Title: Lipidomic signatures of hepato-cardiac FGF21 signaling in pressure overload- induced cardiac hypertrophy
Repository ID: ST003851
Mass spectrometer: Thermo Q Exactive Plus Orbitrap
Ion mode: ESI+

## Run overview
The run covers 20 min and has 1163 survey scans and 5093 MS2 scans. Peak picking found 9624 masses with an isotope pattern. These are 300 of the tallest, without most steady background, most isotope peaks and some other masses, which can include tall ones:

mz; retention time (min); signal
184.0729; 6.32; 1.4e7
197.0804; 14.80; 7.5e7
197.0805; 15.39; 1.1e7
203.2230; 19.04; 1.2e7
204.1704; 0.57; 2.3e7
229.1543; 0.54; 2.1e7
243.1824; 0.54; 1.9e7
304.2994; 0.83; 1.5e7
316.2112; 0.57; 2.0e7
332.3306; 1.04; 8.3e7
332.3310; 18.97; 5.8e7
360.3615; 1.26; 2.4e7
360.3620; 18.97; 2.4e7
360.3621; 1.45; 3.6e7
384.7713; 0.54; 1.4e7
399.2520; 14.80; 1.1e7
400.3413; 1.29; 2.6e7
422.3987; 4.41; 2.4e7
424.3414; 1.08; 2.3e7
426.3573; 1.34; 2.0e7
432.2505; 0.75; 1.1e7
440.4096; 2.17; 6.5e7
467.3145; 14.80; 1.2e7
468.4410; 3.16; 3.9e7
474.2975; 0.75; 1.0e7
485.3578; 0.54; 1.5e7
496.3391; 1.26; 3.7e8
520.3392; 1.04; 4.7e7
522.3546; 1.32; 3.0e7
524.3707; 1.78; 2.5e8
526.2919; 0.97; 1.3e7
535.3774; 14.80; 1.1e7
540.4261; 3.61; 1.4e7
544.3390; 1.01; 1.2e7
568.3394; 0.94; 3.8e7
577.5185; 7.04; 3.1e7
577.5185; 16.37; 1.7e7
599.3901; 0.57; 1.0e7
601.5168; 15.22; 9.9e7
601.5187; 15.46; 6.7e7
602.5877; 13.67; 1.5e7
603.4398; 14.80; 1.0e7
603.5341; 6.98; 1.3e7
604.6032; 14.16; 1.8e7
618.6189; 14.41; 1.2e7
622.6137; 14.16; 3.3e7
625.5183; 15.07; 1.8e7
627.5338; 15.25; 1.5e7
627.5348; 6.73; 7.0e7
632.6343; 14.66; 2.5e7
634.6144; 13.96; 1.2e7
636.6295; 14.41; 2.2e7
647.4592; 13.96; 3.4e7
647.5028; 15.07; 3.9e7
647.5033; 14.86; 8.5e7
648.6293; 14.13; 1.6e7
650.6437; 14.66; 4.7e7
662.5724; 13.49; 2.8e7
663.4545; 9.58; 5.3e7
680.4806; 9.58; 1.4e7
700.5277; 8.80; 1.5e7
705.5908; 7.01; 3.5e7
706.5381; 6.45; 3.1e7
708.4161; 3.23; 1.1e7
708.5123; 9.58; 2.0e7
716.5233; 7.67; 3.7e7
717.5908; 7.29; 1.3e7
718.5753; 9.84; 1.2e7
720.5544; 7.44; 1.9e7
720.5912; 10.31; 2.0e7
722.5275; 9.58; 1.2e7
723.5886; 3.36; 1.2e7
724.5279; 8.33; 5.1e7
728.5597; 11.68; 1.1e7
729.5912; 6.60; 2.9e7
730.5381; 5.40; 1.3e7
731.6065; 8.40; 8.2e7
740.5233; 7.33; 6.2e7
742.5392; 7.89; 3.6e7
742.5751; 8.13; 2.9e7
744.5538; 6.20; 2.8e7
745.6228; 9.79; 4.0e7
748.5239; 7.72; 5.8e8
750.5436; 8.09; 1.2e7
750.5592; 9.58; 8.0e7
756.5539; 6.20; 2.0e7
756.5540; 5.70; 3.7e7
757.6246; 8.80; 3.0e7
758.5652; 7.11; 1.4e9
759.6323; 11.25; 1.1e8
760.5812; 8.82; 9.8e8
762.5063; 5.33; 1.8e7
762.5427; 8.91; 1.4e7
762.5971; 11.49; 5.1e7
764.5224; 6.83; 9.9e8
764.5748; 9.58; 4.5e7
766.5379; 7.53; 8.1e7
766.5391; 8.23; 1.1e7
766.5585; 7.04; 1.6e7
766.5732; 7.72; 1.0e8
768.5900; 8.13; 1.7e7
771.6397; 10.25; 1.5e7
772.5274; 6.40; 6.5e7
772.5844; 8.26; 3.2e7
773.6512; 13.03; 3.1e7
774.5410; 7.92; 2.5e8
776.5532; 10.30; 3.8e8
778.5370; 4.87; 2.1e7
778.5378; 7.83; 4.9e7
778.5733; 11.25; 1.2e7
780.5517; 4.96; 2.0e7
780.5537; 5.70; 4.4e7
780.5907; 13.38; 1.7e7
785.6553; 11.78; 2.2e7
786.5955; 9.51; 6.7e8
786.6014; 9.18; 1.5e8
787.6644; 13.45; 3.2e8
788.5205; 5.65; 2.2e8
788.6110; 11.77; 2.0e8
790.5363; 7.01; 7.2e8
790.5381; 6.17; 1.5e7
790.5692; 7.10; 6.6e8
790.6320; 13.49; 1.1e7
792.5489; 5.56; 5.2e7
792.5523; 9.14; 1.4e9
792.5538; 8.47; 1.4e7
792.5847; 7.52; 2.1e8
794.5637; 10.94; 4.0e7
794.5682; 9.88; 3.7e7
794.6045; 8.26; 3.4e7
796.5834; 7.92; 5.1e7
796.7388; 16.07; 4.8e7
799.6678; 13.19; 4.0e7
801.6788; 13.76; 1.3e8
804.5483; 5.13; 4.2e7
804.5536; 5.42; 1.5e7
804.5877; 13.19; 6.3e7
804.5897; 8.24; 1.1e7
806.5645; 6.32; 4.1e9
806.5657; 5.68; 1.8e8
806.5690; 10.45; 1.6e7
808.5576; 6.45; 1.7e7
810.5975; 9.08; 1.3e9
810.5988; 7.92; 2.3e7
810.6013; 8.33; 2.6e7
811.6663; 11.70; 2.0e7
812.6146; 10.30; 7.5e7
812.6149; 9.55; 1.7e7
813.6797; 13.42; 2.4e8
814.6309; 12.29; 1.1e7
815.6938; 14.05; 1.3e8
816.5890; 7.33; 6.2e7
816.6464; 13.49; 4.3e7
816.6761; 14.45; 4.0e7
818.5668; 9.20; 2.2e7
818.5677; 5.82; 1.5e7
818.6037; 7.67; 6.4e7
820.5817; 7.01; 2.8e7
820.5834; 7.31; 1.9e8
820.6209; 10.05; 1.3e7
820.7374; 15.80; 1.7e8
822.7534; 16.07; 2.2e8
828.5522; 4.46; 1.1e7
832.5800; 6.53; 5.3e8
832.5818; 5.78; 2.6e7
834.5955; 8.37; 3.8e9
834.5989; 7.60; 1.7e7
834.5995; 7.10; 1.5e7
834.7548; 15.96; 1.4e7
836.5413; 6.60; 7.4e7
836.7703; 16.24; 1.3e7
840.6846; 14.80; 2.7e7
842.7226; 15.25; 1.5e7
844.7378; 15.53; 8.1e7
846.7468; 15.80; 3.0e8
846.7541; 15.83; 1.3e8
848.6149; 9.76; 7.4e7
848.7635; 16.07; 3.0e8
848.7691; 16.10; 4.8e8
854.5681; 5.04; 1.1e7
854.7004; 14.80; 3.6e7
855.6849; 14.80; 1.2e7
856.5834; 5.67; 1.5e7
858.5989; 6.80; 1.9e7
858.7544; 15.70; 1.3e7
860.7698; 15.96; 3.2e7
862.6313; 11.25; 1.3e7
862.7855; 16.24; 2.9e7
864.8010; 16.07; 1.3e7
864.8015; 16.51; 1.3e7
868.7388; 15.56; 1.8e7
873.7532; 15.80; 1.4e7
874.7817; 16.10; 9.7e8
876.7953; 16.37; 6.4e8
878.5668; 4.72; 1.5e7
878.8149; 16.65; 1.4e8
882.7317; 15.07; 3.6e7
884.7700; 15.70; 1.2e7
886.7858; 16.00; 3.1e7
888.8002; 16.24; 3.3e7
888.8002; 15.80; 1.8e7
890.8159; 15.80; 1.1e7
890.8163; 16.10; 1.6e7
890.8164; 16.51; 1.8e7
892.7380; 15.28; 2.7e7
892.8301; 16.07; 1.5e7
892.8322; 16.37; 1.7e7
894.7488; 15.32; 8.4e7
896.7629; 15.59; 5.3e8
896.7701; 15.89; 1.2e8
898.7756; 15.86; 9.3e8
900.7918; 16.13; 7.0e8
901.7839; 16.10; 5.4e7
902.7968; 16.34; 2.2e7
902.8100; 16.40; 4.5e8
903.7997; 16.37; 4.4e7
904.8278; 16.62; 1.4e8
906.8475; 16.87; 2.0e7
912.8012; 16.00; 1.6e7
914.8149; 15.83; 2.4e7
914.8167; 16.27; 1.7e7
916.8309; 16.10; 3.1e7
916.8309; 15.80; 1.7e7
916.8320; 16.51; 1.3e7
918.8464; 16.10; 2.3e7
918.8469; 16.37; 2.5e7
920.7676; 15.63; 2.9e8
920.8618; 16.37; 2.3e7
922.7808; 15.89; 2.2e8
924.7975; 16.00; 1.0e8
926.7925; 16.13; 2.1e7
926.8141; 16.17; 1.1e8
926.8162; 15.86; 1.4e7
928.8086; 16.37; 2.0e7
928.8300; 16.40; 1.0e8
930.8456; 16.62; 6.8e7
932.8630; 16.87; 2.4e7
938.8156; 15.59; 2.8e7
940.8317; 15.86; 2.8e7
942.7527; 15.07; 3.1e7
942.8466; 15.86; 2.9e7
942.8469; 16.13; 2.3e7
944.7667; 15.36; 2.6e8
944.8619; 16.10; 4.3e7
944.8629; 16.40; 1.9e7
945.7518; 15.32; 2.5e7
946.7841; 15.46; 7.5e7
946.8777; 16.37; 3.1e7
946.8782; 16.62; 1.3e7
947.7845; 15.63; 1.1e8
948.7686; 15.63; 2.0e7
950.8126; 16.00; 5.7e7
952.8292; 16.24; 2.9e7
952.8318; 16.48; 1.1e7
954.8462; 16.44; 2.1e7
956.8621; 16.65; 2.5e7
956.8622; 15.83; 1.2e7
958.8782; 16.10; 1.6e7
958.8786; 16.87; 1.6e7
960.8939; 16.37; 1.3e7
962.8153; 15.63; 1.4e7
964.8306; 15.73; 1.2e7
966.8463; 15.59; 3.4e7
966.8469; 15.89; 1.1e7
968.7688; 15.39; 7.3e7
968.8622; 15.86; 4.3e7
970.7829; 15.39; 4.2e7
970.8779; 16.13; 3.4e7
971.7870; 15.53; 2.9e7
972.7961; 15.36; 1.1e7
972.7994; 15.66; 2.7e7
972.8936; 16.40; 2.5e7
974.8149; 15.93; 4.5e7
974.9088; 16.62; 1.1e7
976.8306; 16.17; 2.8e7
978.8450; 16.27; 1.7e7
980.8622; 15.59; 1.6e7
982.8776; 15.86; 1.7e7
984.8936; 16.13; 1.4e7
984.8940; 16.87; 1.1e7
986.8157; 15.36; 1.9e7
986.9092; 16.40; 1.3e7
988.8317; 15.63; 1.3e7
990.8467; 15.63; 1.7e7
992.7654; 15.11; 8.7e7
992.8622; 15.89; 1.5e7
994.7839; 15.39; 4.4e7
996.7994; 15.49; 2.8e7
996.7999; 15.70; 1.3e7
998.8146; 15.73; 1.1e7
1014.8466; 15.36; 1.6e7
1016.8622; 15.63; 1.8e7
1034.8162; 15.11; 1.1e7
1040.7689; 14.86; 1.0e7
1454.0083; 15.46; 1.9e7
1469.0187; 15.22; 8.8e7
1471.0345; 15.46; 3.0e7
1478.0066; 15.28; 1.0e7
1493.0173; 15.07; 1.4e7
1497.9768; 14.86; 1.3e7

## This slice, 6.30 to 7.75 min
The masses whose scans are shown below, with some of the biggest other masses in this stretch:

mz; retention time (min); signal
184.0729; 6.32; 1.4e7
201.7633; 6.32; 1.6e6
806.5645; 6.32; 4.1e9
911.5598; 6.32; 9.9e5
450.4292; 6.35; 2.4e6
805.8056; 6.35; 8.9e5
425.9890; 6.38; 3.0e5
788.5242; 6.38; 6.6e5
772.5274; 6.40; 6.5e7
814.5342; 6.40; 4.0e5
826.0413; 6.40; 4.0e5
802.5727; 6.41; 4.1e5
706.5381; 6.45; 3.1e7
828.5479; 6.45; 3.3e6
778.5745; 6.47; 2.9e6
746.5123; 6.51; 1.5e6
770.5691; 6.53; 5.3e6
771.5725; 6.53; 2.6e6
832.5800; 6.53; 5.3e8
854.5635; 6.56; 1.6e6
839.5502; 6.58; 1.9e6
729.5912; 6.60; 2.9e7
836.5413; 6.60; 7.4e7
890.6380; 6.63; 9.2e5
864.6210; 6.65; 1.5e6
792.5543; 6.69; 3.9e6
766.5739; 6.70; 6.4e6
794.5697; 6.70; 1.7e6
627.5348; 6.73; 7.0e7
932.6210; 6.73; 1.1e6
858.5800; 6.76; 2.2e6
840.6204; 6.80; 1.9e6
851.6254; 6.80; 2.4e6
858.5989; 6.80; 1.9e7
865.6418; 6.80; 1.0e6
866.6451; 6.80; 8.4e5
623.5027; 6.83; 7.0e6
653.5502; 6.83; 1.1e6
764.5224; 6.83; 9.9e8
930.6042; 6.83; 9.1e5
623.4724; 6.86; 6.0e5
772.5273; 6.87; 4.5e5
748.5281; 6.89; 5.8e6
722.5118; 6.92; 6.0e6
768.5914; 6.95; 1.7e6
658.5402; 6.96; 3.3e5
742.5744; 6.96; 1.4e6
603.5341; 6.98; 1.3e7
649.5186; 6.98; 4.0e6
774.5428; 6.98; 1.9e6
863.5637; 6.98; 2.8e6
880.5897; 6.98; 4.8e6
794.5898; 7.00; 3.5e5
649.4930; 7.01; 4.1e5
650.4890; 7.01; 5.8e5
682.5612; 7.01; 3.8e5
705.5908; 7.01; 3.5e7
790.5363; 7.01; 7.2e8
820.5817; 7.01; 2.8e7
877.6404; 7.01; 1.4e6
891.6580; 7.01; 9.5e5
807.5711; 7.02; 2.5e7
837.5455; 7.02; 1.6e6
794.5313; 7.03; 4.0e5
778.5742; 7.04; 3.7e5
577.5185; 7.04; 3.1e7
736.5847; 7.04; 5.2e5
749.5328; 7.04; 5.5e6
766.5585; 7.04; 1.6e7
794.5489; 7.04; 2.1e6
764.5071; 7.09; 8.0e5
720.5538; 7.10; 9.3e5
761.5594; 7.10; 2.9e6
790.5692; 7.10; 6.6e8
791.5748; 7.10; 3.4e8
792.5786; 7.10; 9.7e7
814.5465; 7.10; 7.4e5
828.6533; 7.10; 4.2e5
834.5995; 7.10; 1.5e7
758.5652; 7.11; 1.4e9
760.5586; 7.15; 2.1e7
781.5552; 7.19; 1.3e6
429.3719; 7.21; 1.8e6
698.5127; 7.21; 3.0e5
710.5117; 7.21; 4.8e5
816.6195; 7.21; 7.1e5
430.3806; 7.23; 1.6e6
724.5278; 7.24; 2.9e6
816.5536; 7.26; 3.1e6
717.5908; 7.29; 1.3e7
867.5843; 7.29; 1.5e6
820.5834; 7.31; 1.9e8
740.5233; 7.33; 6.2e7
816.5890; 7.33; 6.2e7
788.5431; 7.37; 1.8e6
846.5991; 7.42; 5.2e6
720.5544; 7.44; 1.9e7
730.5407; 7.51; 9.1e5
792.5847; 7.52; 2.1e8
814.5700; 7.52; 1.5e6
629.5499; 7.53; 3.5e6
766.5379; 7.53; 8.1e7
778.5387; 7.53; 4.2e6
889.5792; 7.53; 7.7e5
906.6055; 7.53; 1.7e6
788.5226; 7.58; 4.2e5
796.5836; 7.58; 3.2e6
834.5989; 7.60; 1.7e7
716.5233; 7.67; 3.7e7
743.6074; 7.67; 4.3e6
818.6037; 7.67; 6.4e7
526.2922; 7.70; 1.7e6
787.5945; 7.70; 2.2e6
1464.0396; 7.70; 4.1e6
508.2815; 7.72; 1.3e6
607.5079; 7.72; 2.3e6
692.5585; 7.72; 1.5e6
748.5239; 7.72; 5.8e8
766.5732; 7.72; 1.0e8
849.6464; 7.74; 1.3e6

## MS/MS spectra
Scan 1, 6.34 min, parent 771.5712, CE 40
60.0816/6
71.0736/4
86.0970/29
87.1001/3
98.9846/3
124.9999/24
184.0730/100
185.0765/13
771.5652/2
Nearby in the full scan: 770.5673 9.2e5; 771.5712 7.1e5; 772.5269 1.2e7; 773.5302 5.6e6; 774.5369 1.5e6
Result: By mass alone: 86.0970 C5H12N+, 60.0816 C3H10N+. No formula scored well. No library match.

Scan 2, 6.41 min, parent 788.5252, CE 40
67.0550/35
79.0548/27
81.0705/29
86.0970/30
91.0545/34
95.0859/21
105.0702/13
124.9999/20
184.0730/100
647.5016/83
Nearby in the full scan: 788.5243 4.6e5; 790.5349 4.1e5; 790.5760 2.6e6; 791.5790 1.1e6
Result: Composition C45H75NO8P+; not identified further. Confidence 1.00. Class: Glycerophospholipids.
Assigned peaks: m/z 67.0550 C5H7+ | m/z 79.0548 C6H7+ | m/z 81.0705 C6H9+ | m/z 86.0970 C5H12N+ | m/z 91.0545 C7H7+ | m/z 95.0859 C7H11+ | m/z 105.0702 C8H9+ | m/z 124.9999 C2H6O4P+ | m/z 184.0730 C5H15NO4P+

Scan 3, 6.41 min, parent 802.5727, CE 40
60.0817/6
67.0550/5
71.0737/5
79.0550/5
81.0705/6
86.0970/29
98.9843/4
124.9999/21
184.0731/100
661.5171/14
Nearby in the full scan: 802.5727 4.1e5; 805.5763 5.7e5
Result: Best ion formula, uncertain: C47H81NO7P+. Another ion of the same compound would help confirm this. Confidence 0.87.
Assigned peaks: m/z 60.0817 C3H10N+ | m/z 67.0550 C5H7+ | m/z 79.0550 C6H7+ | m/z 81.0705 C6H9+ | m/z 86.0970 C5H12N+ | m/z 98.9843 H4O4P+ | m/z 124.9999 C2H6O4P+ | m/z 184.0731 C5H15NO4P+ | m/z 661.5171 C37H74O7P+

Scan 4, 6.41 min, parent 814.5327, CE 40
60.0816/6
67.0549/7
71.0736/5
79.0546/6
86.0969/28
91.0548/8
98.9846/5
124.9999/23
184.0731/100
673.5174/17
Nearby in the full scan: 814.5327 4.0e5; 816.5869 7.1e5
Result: Best ion formula, uncertain: C45H78NNaO8P+. Another ion of the same compound would help confirm this. Confidence 0.78.
Assigned peaks: m/z 60.0816 C3H10N+ | m/z 67.0549 C5H7+ | m/z 79.0546 C6H7+ | m/z 86.0969 C5H12N+ | m/z 91.0548 C7H7+

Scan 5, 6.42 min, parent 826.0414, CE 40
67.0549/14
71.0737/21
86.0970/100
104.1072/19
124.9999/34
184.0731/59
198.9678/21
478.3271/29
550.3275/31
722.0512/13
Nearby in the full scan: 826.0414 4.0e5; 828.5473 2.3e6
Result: By mass alone: 104.1072 C5H14NO+, 86.0970 C5H12N+, 67.0549 C5H7+. Commonly read as 104.1072 (choline), though other structures fit. No formula scored well. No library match.

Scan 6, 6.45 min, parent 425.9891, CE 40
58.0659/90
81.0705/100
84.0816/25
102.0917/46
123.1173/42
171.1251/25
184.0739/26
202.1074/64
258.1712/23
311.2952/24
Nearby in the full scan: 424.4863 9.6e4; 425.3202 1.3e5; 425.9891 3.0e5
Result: By mass alone: 123.1173 C9H15+, 84.0816 C5H10N+, 81.0705 C6H9+, 58.0659 C3H8N+. Commonly read as 84.0816 (lysine or pipecolate immonium), though other structures fit. No formula scored well. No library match.

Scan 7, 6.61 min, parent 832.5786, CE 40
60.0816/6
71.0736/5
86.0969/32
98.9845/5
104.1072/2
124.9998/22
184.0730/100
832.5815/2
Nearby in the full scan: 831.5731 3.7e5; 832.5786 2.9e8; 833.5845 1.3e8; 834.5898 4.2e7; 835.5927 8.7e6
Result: Lipid PC 40:7 (C48H82NO8P, [M+H]+); chains and positions are not fixed. Confidence 0.93.
Assigned peaks: m/z 60.0816 C3H10N+ | m/z 86.0969 C5H12N+ | m/z 98.9845 H4O4P+ | m/z 124.9998 C2H6O4P+ | m/z 184.0730 C5H15NO4P+ | m/z 832.5815 C48H83NO8P+ precursor

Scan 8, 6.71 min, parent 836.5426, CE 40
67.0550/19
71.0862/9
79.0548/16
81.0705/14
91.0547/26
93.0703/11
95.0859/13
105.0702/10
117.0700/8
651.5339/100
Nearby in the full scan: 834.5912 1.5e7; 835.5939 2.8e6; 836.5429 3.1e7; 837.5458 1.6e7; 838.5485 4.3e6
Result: [M+H]+ of PS 40:6, C46H78NO10P (rule-based lipid annotation).
Assigned peaks: m/z 67.0550 C5H7+ | m/z 71.0862 C5H11+ | m/z 79.0548 C6H7+ | m/z 81.0705 C6H9+ | m/z 91.0547 C7H7+ | m/z 93.0703 C7H9+ | m/z 95.0859 C7H11+ | m/z 105.0702 C8H9+ | m/z 117.0700 C9H9+

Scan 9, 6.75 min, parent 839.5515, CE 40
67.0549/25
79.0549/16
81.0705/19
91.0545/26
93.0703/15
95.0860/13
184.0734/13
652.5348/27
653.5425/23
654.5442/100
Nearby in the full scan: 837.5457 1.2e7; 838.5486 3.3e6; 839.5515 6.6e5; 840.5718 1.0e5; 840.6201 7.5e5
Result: Composition C48H81NaO8P+; not identified further. Another ion of the same compound would help confirm this. Confidence 0.96.
Assigned peaks: m/z 67.0549 C5H7+ | m/z 79.0549 C6H7+ | m/z 81.0705 C6H9+ | m/z 91.0545 C7H7+ | m/z 93.0703 C7H9+ | m/z 95.0860 C7H11+

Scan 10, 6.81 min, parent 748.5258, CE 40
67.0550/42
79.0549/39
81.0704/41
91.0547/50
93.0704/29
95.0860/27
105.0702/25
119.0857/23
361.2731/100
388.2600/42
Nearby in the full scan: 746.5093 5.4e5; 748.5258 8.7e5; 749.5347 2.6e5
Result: Composition C43H75NO7P+; not identified further. Confidence 0.99.
Assigned peaks: m/z 67.0550 C5H7+ | m/z 79.0549 C6H7+ | m/z 81.0704 C6H9+ | m/z 91.0547 C7H7+ | m/z 93.0704 C7H9+ | m/z 95.0860 C7H11+ | m/z 105.0702 C8H9+ | m/z 119.0857 C9H11+ | m/z 361.2731 C23H37O3+ | m/z 388.2600 C24H36O4+•

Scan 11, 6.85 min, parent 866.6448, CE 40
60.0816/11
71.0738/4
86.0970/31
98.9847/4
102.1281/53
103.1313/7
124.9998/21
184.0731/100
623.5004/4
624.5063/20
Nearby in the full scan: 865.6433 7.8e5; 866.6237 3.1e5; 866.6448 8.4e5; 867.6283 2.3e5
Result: By mass alone: 102.1281 C6H16N+, 86.0970 C5H12N+, 60.0816 C3H10N+. No formula scored well. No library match.

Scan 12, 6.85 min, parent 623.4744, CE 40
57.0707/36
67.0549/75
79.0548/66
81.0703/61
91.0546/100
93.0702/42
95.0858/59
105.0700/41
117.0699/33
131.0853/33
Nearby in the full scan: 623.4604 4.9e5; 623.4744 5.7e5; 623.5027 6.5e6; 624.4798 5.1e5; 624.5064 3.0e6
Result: By mass alone: 131.0853 C10H11+, 117.0699 C9H9+, 105.0700 C8H9+, 95.0858 C7H11+, 93.0702 C7H9+, 91.0546 C7H7+, 81.0703 C6H9+, 79.0548 C6H7+, 67.0549 C5H7+, 57.0707 C4H9+. Commonly read as 91.0546 (benzyl or tropylium), though other structures fit. No formula scored well. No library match. The spectrum may be mixed.

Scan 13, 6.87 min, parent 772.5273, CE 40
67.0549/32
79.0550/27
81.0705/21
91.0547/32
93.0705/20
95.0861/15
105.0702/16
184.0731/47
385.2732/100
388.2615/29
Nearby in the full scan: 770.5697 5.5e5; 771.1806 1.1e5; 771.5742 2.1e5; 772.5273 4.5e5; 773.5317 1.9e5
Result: Likely formula C45H74NO7P ([M+H]+, ion C45H75NO7P+). A better scan would help confirm this. Confidence 0.86.
Assigned peaks: m/z 67.0549 C5H7+ | m/z 79.0550 C6H7+ | m/z 81.0705 C6H9+ | m/z 91.0547 C7H7+ | m/z 93.0705 C7H9+ | m/z 95.0861 C7H11+ | m/z 105.0702 C8H9+ | m/z 184.0731 C5H15NO4P+ | m/z 388.2615 C20H39NO4P+

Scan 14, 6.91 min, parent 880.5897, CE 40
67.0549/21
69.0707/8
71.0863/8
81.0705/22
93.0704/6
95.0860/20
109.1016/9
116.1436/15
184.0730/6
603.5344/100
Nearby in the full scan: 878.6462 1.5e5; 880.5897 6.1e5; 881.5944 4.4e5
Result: Likely formula C45H83O13P ([M+NH4]+, ion C45H87NO13P+). Confidence 0.93. Class: Glycerophospholipids.
Assigned peaks: m/z 67.0549 C5H7+ | m/z 69.0707 C5H9+ | m/z 71.0863 C5H11+ | m/z 81.0705 C6H9+ | m/z 93.0704 C7H9+ | m/z 95.0860 C7H11+ | m/z 109.1016 C8H13+ | m/z 184.0730 C5H15NO4P+ | m/z 603.5344 C39H71O4+

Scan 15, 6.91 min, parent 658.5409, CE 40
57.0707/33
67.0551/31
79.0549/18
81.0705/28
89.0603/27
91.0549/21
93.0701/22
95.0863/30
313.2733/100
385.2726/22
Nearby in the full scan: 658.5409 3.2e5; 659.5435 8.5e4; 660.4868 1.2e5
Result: Likely formula C41H68O5 ([M+NH4]+, ion C41H72NO5+). Confidence 0.95. Class: Glycerolipids.
Assigned peaks: m/z 57.0707 C4H9+ | m/z 67.0551 C5H7+ | m/z 79.0549 C6H7+ | m/z 81.0705 C6H9+ | m/z 91.0549 C7H7+ | m/z 93.0701 C7H9+ | m/z 95.0863 C7H11+ | m/z 313.2733 C19H37O3+

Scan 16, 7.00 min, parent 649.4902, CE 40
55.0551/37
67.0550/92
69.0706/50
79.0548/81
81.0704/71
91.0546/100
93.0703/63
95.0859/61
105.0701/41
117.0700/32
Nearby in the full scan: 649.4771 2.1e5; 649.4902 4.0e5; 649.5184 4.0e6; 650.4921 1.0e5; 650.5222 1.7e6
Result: By mass alone: 117.0700 C9H9+, 105.0701 C8H9+, 95.0859 C7H11+, 93.0703 C7H9+, 91.0546 C7H7+, 81.0704 C6H9+, 79.0548 C6H7+, 69.0706 C5H9+, 67.0550 C5H7+, 55.0551 C4H7+. Commonly read as 91.0546 (benzyl or tropylium), though other structures fit. Candidate ion formulas, none certain: C35H69O10+, score 0.43; C34H70N2O7P+, score 0.16. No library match. The spectrum may be mixed.

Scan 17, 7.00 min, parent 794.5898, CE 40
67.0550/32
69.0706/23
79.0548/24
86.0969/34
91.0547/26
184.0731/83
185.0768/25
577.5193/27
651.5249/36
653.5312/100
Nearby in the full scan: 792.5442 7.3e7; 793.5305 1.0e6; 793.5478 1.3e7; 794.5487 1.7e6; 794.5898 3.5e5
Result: By mass alone: 91.0547 C7H7+, 86.0969 C5H12N+, 79.0548 C6H7+, 69.0706 C5H9+, 67.0550 C5H7+. Commonly read as 91.0547 (benzyl or tropylium), though other structures fit. No formula scored well. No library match. The spectrum may be mixed.

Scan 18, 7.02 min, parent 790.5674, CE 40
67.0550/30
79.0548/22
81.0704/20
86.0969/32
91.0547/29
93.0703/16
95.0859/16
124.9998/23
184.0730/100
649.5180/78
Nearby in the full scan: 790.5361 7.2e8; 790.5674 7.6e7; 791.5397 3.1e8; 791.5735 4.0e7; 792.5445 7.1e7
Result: Best ion formula, uncertain: C44H82NNaO7P+. Another ion of the same compound would help confirm this. Confidence 0.63. The spectrum may be mixed.
Assigned peaks: m/z 67.0550 C5H7+ | m/z 79.0548 C6H7+ | m/z 81.0704 C6H9+ | m/z 86.0969 C5H12N+ | m/z 91.0547 C7H7+ | m/z 93.0703 C7H9+ | m/z 95.0859 C7H11+

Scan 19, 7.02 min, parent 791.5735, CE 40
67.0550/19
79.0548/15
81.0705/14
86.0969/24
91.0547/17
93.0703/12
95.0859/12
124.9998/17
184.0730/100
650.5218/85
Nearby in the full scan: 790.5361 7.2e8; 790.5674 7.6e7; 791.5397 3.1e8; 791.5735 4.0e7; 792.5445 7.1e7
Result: Best ion formula, uncertain: C45H80N2O7P+. Another ion of the same compound would help confirm this. Confidence 0.55. The spectrum may be mixed.
Assigned peaks: m/z 67.0550 C5H7+ | m/z 79.0548 C6H7+ | m/z 81.0705 C6H9+ | m/z 86.0969 C5H12N+ | m/z 91.0547 C7H7+ | m/z 93.0703 C7H9+ | m/z 95.0859 C7H11+ | m/z 124.9998 C2H6O4P+ | m/z 184.0730 C5H15NO4P+

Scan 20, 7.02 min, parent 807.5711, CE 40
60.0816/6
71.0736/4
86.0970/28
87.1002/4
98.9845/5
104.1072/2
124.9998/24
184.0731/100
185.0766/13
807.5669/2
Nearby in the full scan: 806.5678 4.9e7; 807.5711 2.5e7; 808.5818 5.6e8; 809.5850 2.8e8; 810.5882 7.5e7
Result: Likely the lipid PC 38:6 (C46H80NO8P, [M+H]+). What was isolated is the M+1 isotope of that ion. Confidence 0.86.

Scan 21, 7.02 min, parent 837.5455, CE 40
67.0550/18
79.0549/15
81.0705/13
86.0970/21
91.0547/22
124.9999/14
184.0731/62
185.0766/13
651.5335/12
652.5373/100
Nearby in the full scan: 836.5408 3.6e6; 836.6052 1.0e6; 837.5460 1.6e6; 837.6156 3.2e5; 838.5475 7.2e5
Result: Composition C46H79NO10P+; not identified further. Confidence 0.93. Class: Glycerophospholipids. What was isolated is the M+1 isotope of that ion.

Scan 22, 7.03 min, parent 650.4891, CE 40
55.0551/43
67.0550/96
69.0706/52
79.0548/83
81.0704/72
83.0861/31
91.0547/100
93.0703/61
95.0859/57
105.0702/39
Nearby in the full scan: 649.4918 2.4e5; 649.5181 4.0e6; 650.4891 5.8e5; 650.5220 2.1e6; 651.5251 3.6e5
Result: By mass alone: 105.0702 C8H9+, 95.0859 C7H11+, 93.0703 C7H9+, 91.0547 C7H7+, 83.0861 C6H11+, 81.0704 C6H9+, 79.0548 C6H7+, 69.0706 C5H9+, 67.0550 C5H7+, 55.0551 C4H7+. Commonly read as 91.0547 (benzyl or tropylium), though other structures fit. No formula scored well. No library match. The spectrum may be mixed.

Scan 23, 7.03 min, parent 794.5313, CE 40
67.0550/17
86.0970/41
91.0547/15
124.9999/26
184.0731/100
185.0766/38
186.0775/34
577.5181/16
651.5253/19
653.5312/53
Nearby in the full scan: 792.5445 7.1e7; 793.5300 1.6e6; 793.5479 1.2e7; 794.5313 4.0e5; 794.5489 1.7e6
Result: Likely formula C44H76NO9P ([M+H]+, ion C44H77NO9P+). Confidence 0.74. The spectrum may be mixed.
Assigned peaks: m/z 67.0550 C5H7+ | m/z 86.0970 C5H12N+ | m/z 91.0547 C7H7+ | m/z 124.9999 C2H6O4P+ | m/z 184.0731 C5H15NO4P+ | m/z 186.0775 C8H12NO4+ | m/z 577.5181 C37H69O4+ | m/z 653.5312 C39H74O5P+

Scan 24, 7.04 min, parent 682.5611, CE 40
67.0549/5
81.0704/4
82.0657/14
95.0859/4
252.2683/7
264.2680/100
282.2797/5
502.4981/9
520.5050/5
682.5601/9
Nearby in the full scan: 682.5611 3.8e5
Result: Likely the lipid HexCer 34:1;O2 (C40H77NO8, [M+H-H2O]+). Confidence 0.78.
Assigned peaks: m/z 67.0549 C5H7+ | m/z 81.0704 C6H9+ | m/z 82.0657 C5H8N+ | m/z 252.2683 C17H34N+ | m/z 264.2680 C18H34N+ | m/z 282.2797 C18H36NO+ | m/z 502.4981 C34H64NO+ | m/z 682.5601 C40H76NO7+ precursor

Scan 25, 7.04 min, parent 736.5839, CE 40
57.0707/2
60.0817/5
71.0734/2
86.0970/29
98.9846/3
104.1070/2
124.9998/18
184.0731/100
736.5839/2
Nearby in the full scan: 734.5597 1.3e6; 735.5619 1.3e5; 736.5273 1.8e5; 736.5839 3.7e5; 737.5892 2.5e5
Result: Tentatively the lipid PC O-32:0;O (C40H82NO8P, [M+H]+). Confidence 0.66.
Assigned peaks: m/z 60.0817 C3H10N+ | m/z 86.0970 C5H12N+ | m/z 124.9998 C2H6O4P+ | m/z 184.0731 C5H15NO4P+ | m/z 736.5839 C40H83NO8P+ precursor

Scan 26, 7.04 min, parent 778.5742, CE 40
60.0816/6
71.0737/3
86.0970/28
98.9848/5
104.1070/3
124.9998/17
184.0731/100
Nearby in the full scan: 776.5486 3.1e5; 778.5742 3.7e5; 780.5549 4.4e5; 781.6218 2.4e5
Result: Best ion formula, uncertain: C45H81NO7P+. Confidence 0.81.
Assigned peaks: m/z 60.0816 C3H10N+ | m/z 86.0970 C5H12N+ | m/z 98.9848 H4O4P+ | m/z 124.9998 C2H6O4P+ | m/z 184.0731 C5H15NO4P+

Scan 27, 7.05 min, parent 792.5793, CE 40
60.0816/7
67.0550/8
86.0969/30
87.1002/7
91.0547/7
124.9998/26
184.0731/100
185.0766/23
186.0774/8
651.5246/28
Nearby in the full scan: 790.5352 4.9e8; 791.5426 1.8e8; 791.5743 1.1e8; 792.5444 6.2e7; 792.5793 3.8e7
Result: By mass alone: 91.0547 C7H7+, 86.0969 C5H12N+, 67.0550 C5H7+, 60.0816 C3H10N+. No formula scored well. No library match. The spectrum may be mixed.

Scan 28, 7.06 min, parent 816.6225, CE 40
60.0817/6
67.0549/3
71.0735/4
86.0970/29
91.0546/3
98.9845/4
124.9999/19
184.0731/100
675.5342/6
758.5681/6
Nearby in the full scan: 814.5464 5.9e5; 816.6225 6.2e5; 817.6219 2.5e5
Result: By mass alone: 86.0970 C5H12N+, 60.0817 C3H10N+. No formula scored well. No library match.

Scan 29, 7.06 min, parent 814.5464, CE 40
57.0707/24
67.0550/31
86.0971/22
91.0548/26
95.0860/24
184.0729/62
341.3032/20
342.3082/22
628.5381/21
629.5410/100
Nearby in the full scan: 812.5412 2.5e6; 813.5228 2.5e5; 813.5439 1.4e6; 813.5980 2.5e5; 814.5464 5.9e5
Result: Best ion formula, uncertain: C44H79NO10P+. What was isolated is the M+2 isotope of that ion. Confidence 0.51.

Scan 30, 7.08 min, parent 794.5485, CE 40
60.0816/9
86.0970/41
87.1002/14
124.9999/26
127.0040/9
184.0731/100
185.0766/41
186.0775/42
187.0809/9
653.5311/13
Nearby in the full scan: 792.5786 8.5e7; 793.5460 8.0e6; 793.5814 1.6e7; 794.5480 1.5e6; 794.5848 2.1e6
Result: Best ion formula, uncertain: C45H79NO8P+. What was isolated is the M+2 isotope of that ion. Confidence 0.62. The spectrum may be mixed.

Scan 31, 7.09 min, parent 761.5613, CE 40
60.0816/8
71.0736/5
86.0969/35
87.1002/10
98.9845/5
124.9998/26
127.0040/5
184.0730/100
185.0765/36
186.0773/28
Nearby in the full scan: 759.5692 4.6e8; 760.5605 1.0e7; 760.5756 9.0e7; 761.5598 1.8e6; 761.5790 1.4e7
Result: By mass alone: 86.0969 C5H12N+, 60.0816 C3H10N+. No formula scored well. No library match. The spectrum may be mixed.

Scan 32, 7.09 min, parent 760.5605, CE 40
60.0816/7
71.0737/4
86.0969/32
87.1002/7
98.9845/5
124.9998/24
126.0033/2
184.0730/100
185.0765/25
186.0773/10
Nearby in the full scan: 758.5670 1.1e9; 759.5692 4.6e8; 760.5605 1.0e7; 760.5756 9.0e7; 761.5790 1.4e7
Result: By mass alone: 86.0969 C5H12N+, 60.0816 C3H10N+. No formula scored well. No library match. The spectrum may be mixed.

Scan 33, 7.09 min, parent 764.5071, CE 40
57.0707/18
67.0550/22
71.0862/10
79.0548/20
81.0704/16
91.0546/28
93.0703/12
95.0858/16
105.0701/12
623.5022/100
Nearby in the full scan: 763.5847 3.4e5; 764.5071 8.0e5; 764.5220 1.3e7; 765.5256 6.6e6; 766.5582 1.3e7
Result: By mass alone: 105.0701 C8H9+, 95.0858 C7H11+, 93.0703 C7H9+, 91.0546 C7H7+, 81.0704 C6H9+, 79.0548 C6H7+, 71.0862 C5H11+, 67.0550 C5H7+, 57.0707 C4H9+. Commonly read as 91.0546 (benzyl or tropylium), though other structures fit. No formula scored well. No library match. The spectrum may be mixed.

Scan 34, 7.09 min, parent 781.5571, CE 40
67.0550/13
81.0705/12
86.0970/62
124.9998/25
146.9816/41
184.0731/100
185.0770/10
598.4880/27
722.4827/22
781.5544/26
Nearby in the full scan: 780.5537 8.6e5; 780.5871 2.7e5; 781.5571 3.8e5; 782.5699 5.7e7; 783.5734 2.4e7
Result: By mass alone: 86.0970 C5H12N+, 81.0705 C6H9+, 67.0550 C5H7+. No formula scored well. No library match.

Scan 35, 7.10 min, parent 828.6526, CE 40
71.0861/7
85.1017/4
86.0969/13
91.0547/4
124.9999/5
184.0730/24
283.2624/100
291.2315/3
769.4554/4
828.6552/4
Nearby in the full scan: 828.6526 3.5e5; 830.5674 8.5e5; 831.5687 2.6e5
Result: By mass alone: 86.0969 C5H12N+, 71.0861 C5H11+. No formula scored well. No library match.

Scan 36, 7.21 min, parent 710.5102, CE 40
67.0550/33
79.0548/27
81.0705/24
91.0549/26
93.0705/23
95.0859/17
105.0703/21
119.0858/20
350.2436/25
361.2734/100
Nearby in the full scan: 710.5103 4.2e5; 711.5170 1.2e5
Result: Composition C40H73NO7P+; not identified further. Confidence 0.96. Class: Glycerophospholipids.
Assigned peaks: m/z 67.0550 C5H7+ | m/z 79.0548 C6H7+ | m/z 81.0705 C6H9+ | m/z 91.0549 C7H7+ | m/z 93.0705 C7H9+ | m/z 95.0859 C7H11+ | m/z 105.0703 C8H9+ | m/z 119.0858 C9H11+ | m/z 361.2734 C23H37O3+

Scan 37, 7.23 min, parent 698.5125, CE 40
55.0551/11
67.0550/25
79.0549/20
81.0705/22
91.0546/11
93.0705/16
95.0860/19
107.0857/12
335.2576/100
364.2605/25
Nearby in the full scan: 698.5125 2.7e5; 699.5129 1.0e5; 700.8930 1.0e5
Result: Composition C39H73NO7P+; not identified further. Confidence 0.99.
Assigned peaks: m/z 55.0551 C4H7+ | m/z 67.0550 C5H7+ | m/z 79.0549 C6H7+ | m/z 81.0705 C6H9+ | m/z 91.0546 C7H7+ | m/z 93.0705 C7H9+ | m/z 95.0860 C7H11+ | m/z 107.0857 C8H11+ | m/z 335.2576 C21H35O3+ | m/z 364.2605 C18H39NO4P+

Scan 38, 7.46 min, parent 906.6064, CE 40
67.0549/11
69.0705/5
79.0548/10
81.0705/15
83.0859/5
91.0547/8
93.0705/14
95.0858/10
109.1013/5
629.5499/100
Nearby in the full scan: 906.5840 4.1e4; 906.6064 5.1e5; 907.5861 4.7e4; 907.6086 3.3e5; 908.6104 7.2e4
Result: Fragments are those of a phosphatidylinositol. Mass fits PI 38:3, C47H85O13P, as [M+NH4]+.
Assigned peaks: m/z 67.0549 C5H7+ | m/z 69.0705 C5H9+ | m/z 79.0548 C6H7+ | m/z 81.0705 C6H9+ | m/z 83.0859 C6H11+ | m/z 91.0547 C7H7+ | m/z 93.0705 C7H9+ | m/z 95.0858 C7H11+ | m/z 109.1013 C8H13+ | m/z 629.5499 C41H73O4+

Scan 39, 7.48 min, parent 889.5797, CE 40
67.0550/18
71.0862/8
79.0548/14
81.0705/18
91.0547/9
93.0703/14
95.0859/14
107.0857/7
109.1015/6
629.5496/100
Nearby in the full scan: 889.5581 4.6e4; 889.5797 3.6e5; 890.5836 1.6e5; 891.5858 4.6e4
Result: Elutes with scan 38, and together they fit one molecule, C47H85O13P, as [M+NH4]+ there and [M+H]+ here. The ion is then C47H86O13P+.
Assigned peaks: m/z 67.0550 C5H7+ | m/z 71.0862 C5H11+ | m/z 79.0548 C6H7+ | m/z 81.0705 C6H9+ | m/z 91.0547 C7H7+ | m/z 93.0703 C7H9+ | m/z 95.0859 C7H11+ | m/z 107.0857 C8H11+ | m/z 109.1015 C8H13+ | m/z 629.5496 C41H73O4+

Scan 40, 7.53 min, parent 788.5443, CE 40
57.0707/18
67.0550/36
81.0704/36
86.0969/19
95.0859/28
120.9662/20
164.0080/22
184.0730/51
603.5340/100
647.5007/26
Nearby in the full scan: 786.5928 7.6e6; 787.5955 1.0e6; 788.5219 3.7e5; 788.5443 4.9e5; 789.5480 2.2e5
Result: Likely formula C42H78NO10P ([M+H]+, ion C42H79NO10P+). Confidence 0.95. Class: Glycerophospholipids. The spectrum may be mixed.
Assigned peaks: m/z 57.0707 C4H9+ | m/z 67.0550 C5H7+ | m/z 81.0704 C6H9+ | m/z 86.0969 C5H12N+ | m/z 95.0859 C7H11+ | m/z 184.0730 C5H15NO4P+ | m/z 603.5340 C39H71O4+ | m/z 647.5007 C36H72O7P+

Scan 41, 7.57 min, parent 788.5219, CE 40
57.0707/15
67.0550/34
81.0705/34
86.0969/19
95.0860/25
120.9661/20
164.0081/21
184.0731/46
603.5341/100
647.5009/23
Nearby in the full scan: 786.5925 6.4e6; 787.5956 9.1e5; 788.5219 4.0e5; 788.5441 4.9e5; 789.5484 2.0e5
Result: Composition C43H76NNaO8P+; not identified further. Another ion of the same compound would help confirm this. Confidence 0.93.
Assigned peaks: m/z 57.0707 C4H9+ | m/z 67.0550 C5H7+ | m/z 81.0705 C6H9+ | m/z 86.0969 C5H12N+ | m/z 95.0860 C7H11+ | m/z 164.0081 C2H8NNaO4P+

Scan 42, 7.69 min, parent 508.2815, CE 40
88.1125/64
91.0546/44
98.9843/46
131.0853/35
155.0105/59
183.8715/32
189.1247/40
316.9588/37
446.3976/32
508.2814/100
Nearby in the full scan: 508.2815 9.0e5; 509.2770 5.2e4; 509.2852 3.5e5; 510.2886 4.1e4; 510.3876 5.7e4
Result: Composition C27H43NO6P+; not identified further. Another ion of the same compound would help confirm this. Confidence 0.94.
Assigned peaks: m/z 88.1125 C5H14N+ | m/z 91.0546 C7H7+ | m/z 98.9843 H4O4P+ | m/z 131.0853 C10H11+ | m/z 155.0105 C3H8O5P+ | m/z 508.2814 C27H43NO6P+ precursor

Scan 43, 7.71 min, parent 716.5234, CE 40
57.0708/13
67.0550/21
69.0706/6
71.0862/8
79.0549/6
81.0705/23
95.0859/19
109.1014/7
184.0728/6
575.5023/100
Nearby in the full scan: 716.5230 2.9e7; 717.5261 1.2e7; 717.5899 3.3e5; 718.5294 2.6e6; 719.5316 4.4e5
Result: Composition C39H75NO8P+; not identified further. Confidence 1.00. Class: Glycerophospholipids.
Assigned peaks: m/z 57.0708 C4H9+ | m/z 67.0550 C5H7+ | m/z 69.0706 C5H9+ | m/z 71.0862 C5H11+ | m/z 79.0549 C6H7+ | m/z 81.0705 C6H9+ | m/z 95.0859 C7H11+ | m/z 109.1014 C8H13+ | m/z 575.5023 C37H67O4+

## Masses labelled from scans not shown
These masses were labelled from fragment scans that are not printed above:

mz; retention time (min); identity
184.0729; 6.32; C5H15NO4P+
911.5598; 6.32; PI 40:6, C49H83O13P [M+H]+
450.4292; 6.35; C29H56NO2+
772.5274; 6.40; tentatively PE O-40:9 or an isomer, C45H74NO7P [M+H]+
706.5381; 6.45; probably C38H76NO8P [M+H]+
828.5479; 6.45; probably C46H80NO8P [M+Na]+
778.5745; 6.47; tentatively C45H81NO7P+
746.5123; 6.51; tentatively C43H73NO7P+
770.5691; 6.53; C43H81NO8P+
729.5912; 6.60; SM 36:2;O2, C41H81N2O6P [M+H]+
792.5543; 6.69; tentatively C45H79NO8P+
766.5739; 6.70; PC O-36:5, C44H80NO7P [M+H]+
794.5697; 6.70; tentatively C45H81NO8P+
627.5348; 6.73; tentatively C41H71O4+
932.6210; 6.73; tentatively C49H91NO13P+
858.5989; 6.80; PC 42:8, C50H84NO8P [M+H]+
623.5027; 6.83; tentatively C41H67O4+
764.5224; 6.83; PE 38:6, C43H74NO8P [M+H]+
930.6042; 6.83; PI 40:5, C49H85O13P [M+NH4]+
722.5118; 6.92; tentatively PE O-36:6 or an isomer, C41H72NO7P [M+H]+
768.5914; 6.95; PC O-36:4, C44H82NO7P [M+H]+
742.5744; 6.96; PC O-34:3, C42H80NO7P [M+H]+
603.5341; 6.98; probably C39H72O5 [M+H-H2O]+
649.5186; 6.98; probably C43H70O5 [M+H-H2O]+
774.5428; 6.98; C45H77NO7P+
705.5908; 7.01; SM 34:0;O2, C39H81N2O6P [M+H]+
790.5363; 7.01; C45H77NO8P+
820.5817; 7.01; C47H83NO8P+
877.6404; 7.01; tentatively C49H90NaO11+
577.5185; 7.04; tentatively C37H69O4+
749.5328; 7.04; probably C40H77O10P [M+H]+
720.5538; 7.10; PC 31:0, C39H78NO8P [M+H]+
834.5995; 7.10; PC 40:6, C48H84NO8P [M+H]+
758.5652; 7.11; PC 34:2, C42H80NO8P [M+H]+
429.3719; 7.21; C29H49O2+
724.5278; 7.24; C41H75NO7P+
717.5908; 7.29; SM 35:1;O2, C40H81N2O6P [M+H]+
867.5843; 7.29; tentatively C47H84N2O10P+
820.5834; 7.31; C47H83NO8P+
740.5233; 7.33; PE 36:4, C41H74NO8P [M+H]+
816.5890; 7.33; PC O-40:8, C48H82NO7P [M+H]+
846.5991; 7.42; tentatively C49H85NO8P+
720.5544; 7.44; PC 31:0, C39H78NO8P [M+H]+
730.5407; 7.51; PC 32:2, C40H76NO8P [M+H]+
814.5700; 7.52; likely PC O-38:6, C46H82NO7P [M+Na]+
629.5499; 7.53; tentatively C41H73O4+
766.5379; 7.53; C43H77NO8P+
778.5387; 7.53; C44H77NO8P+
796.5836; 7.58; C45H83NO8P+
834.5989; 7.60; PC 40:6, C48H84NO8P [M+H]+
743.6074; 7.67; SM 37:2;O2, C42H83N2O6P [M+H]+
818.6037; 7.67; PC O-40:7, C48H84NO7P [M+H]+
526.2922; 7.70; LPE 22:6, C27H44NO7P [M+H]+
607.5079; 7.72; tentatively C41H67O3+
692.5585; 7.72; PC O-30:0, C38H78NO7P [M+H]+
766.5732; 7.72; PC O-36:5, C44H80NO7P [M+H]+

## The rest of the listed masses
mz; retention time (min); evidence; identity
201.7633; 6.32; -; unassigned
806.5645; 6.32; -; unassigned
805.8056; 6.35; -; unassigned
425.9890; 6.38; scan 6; unassigned
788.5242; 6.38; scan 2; C45H75NO8P+
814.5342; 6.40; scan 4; tentatively C45H78NNaO8P+
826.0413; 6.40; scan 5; unassigned
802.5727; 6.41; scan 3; tentatively C47H81NO7P+
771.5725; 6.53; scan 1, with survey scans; probably an isotope peak of 770.5691
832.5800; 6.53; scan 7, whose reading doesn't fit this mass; unassigned
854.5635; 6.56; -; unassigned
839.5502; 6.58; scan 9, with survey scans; probably an isotope peak of 836.5413, and not the ion that its scan alone suggests
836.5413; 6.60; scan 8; PS 40:6, C46H78NO10P [M+H]+
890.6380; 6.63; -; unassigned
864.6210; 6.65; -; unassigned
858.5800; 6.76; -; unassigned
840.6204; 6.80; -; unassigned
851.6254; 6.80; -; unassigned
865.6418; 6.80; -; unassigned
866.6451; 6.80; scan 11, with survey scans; probably an isotope peak of 865.6418
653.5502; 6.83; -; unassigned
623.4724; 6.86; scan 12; unassigned
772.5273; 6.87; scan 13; probably C45H74NO7P [M+H]+
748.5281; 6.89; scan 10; C43H75NO7P+
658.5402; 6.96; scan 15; probably C41H68O5 [M+NH4]+
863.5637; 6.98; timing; probably [M+H]+ of the molecule that gives 880.5897 (C45H83O13P)
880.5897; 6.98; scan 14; probably C45H83O13P [M+NH4]+
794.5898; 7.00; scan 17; unassigned
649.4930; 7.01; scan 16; unassigned
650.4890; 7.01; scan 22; unassigned
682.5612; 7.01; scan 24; likely HexCer 34:1;O2, C40H77NO8 [M+H-H2O]+
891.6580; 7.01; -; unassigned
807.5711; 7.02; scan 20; perhaps an isotope peak of C46H81NO8P+
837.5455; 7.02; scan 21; perhaps an isotope peak of C46H79NO10P+
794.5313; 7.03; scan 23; probably C44H76NO9P [M+H]+ (the spectrum may be mixed)
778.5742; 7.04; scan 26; tentatively C45H81NO7P+
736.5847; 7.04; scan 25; tentatively PC O-32:0;O, C40H82NO8P [M+H]+
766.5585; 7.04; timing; probably [M+NH4]+ of the molecule that gives 749.5328 (C40H77O10P)
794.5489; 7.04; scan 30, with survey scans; probably an isotope peak of 790.5363
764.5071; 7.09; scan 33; unassigned
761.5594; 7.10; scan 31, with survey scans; probably an isotope peak of 758.5652
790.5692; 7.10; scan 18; tentatively C44H82NNaO7P+ (the spectrum may be mixed)
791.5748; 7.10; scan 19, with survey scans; probably an isotope peak of 790.5692, and not the ion that its scan alone suggests
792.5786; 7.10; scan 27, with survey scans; probably an isotope peak of 790.5692
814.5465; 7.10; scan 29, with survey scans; probably an isotope peak of 812.5406
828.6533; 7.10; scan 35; unassigned
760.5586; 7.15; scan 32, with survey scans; probably an isotope peak of 758.5652
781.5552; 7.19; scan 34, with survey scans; probably an isotope peak of 780.5515
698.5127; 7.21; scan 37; C39H73NO7P+
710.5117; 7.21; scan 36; C40H73NO7P+
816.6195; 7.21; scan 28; unassigned
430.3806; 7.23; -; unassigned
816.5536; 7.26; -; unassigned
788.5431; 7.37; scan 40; probably C42H78NO10P [M+H]+ (the spectrum may be mixed)
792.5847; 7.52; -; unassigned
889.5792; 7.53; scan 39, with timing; probably [M+H]+ of the molecule that gives 906.6055 (PI 38:3)
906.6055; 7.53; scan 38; PI 38:3, C47H85O13P [M+NH4]+
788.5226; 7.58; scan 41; probably C43H76NNaO8P+
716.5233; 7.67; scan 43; C39H75NO8P+
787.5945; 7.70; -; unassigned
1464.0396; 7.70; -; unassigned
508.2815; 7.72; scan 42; probably C27H43NO6P+
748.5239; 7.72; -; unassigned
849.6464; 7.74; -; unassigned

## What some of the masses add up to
- At 6.98 min, 2 masses probably come from one molecule, C45H83O13P: 880.5897 [M+NH4]+ and 863.5637 [M+H]+.
- At 7.04 min, 2 masses probably come from one molecule, C40H77O10P: 749.5328 [M+H]+ and 766.5585 [M+NH4]+.
- At 7.53 min, 2 masses probably come from one molecule, PI 38:3 (C47H85O13P): 906.6055 [M+NH4]+ and 889.5792 [M+H]+.